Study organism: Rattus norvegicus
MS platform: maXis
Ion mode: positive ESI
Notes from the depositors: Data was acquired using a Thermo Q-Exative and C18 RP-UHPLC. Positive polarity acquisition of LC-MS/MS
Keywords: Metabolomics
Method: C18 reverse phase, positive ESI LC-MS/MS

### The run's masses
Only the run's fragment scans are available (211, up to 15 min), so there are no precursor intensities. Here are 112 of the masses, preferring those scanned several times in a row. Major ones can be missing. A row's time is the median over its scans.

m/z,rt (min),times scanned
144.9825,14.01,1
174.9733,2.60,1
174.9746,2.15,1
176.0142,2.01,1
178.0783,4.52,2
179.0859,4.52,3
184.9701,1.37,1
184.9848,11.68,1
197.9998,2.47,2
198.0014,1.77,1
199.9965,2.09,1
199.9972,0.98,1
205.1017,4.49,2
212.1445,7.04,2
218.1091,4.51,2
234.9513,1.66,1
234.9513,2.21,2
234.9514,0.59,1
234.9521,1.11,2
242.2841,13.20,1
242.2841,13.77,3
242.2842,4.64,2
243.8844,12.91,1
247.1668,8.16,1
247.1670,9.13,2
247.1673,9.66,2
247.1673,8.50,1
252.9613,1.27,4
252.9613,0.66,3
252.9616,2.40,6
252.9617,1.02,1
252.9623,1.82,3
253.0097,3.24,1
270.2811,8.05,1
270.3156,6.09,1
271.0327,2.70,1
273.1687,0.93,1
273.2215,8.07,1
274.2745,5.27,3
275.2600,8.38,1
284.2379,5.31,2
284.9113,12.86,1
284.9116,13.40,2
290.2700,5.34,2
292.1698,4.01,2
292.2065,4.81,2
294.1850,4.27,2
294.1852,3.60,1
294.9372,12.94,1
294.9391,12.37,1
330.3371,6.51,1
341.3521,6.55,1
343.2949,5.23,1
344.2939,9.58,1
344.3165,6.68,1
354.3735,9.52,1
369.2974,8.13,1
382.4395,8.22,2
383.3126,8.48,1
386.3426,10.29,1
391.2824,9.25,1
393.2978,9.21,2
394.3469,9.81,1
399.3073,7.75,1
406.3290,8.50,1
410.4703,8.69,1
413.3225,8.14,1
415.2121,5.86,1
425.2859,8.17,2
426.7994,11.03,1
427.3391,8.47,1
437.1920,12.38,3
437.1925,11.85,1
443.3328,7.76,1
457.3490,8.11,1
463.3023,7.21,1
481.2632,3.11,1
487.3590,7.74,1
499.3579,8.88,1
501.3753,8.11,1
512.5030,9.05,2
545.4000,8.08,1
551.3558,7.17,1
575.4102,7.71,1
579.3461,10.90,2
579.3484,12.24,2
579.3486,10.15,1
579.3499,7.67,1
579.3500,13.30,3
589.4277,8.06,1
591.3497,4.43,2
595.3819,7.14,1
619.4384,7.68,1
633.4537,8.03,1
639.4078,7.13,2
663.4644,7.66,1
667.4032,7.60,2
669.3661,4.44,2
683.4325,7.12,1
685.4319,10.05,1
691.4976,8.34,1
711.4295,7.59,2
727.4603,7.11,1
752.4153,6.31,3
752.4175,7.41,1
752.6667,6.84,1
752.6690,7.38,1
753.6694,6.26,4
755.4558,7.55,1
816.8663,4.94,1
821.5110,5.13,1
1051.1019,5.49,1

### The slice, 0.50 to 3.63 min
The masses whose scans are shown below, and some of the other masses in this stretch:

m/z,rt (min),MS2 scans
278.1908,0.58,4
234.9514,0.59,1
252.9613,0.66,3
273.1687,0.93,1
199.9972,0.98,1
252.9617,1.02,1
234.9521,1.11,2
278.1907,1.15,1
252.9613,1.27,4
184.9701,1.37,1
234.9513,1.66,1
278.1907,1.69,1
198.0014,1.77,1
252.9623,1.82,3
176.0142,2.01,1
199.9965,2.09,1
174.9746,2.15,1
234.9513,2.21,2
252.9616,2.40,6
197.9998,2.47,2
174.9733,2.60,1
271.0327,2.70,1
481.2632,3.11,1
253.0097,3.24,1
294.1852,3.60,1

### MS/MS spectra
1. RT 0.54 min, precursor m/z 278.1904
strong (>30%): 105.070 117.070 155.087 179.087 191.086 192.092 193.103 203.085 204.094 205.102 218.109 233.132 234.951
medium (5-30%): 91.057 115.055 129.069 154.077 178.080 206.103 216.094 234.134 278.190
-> The ion is C20H24N+.

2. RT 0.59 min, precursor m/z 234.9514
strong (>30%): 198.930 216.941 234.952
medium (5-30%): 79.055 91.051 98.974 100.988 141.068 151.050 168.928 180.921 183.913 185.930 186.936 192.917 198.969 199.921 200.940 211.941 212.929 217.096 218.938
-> Neutral losses: H2O to 216.941, 2 H2O to 198.930.

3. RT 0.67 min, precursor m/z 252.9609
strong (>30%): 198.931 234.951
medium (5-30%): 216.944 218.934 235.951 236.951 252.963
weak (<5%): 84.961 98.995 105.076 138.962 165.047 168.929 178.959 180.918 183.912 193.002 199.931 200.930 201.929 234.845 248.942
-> Reads as inorganic or metal-containing ion.

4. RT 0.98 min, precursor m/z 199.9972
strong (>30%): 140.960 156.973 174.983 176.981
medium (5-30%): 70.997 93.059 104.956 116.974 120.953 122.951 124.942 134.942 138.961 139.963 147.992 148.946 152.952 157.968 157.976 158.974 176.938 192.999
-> Reads as inorganic or metal-containing ion.

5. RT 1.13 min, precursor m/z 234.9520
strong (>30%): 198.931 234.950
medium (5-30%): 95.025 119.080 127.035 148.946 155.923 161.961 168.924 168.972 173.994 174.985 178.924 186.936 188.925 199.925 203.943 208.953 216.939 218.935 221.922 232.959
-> Reads as inorganic or metal-containing ion.

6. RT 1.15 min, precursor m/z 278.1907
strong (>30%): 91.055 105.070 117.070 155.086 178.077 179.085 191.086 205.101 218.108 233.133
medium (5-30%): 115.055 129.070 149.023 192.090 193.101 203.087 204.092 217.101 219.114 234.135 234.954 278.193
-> The ion is C20H24N+. Likely class: Dibenzocycloheptenes.
Peaks: m/z 91.055 C7H7+ | m/z 105.070 C8H9+ | m/z 115.055 C9H7+ | m/z 117.070 C9H9+ | m/z 129.070 C10H9+ | m/z 155.086 C12H11+ | m/z 178.077 C14H10+• | m/z 191.086 C15H11+ | m/z 193.101 C15H13+ | m/z 205.101 C16H13+ | m/z 233.133 C18H17+ | m/z 278.193 C20H24N+ (precursor)

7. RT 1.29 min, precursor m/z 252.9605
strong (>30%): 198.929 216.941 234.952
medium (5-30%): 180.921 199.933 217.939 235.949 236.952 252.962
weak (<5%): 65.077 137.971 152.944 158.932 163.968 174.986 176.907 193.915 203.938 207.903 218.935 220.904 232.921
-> Reads as inorganic or metal-containing ion.

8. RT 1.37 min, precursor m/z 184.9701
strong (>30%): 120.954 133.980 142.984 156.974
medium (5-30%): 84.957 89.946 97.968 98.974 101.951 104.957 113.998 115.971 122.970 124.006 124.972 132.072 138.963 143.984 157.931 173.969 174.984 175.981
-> Reads as inorganic or metal-containing ion.

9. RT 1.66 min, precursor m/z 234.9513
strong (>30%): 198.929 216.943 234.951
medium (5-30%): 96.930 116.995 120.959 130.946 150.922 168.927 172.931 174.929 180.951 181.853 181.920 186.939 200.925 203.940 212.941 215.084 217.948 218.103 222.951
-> Reads as inorganic or metal-containing ion.

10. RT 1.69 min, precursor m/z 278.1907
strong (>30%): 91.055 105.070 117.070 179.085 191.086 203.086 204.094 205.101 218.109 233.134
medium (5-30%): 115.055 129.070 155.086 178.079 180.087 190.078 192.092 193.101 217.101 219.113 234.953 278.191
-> The ion is C20H24N+. Likely class: Dibenzocycloheptenes.
Peaks: m/z 91.055 C7H7+ | m/z 105.070 C8H9+ | m/z 115.055 C9H7+ | m/z 117.070 C9H9+ | m/z 129.070 C10H9+ | m/z 155.086 C12H11+ | m/z 178.079 C14H10+• | m/z 190.078 C15H10+• | m/z 191.086 C15H11+ | m/z 193.101 C15H13+ | m/z 204.094 C16H12+• | m/z 205.101 C16H13+ | m/z 218.109 C17H14+• | m/z 233.134 C18H17+ | m/z 278.191 C20H24N+ (precursor)

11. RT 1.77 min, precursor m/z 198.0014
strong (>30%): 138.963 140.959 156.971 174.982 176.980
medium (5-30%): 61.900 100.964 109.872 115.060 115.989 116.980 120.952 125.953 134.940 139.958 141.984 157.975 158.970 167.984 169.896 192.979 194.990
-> Reads as inorganic or metal-containing ion.

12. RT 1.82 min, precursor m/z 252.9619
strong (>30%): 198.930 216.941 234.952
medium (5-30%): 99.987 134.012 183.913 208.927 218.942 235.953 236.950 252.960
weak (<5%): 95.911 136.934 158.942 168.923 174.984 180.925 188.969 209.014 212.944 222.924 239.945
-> Reads as inorganic or metal-containing ion.

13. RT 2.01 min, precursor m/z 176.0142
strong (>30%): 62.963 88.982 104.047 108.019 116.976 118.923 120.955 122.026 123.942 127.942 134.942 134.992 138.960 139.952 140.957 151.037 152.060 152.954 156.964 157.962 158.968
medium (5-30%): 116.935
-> Reads as inorganic or metal-containing ion.

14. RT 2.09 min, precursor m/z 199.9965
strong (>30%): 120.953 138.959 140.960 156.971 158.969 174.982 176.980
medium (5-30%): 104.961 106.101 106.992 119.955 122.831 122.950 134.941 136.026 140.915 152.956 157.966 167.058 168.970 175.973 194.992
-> Reads as inorganic or metal-containing ion.

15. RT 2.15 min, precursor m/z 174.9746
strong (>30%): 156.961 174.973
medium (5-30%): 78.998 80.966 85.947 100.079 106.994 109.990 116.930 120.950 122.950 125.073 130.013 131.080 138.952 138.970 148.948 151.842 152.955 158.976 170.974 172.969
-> Reads as inorganic or metal-containing ion.

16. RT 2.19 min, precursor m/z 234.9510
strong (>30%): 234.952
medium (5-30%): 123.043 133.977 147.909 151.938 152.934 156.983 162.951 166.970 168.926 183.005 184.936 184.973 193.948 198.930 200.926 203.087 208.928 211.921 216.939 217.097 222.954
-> Reads as inorganic or metal-containing ion.

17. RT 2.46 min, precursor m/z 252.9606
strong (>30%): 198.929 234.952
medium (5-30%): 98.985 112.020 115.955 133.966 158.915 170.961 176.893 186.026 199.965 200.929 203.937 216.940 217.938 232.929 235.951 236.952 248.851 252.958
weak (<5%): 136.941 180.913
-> Reads as inorganic or metal-containing ion.

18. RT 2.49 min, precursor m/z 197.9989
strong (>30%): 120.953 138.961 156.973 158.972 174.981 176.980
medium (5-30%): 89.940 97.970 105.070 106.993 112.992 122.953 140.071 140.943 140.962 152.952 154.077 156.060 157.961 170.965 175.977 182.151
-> Reads as inorganic or metal-containing ion.

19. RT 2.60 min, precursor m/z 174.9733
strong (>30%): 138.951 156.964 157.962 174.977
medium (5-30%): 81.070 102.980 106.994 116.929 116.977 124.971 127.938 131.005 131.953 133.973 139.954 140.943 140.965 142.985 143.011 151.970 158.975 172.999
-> Reads as inorganic or metal-containing ion.

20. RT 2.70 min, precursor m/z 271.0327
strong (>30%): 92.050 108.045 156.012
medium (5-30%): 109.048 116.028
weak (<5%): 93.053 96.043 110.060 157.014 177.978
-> sulfamethizole, C9H10N4O2S2, [M+H]+, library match (level 2). SMILES Cc1nnc(NS(=O)(=O)c2ccc(N)cc2)s1. Class: Benzenoids > Benzene and substituted derivatives.
Peaks: m/z 92.050 C6H6N+ | m/z 108.045 C6H6NO+ | m/z 110.060 C6H8NO+ | m/z 116.028 C3H6N3S+ | m/z 156.012 C6H6NO2S+

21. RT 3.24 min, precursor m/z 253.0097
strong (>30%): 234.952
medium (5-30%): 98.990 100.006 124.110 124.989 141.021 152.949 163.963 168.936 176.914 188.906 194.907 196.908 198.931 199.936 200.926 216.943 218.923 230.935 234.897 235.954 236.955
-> Reads as inorganic or metal-containing ion.

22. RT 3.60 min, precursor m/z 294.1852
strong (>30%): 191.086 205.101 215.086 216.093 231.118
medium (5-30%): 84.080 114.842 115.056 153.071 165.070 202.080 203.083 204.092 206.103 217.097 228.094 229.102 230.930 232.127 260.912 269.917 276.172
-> The ion is C20H24NO+.

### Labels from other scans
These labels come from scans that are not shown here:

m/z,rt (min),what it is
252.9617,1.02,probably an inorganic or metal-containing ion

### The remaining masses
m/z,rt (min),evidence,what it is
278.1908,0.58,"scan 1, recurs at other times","probably C20H24N+ (perhaps background, or a peak's tail)"
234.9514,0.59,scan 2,unknown
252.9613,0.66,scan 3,probably an inorganic or metal-containing ion
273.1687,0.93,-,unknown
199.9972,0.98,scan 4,probably an inorganic or metal-containing ion
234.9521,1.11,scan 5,probably an inorganic or metal-containing ion
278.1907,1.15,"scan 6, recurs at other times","C20H24N+ (perhaps background, or a peak's tail)"
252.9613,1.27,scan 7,probably an inorganic or metal-containing ion
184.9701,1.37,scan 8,probably an inorganic or metal-containing ion
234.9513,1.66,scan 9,probably an inorganic or metal-containing ion
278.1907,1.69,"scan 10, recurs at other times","C20H24N+ (perhaps background, or a peak's tail)"
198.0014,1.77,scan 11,probably an inorganic or metal-containing ion
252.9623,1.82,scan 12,probably an inorganic or metal-containing ion
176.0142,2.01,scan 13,probably an inorganic or metal-containing ion
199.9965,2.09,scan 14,probably an inorganic or metal-containing ion
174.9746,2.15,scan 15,probably an inorganic or metal-containing ion
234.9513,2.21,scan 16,probably an inorganic or metal-containing ion
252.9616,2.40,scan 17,probably an inorganic or metal-containing ion
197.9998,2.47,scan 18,probably an inorganic or metal-containing ion
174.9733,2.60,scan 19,probably an inorganic or metal-containing ion
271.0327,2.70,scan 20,"putatively sulfamethizole, C9H10N4O2S2 [M+H]+, often an added standard"
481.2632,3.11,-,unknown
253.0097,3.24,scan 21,probably an inorganic or metal-containing ion
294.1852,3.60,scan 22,probably C20H24NO+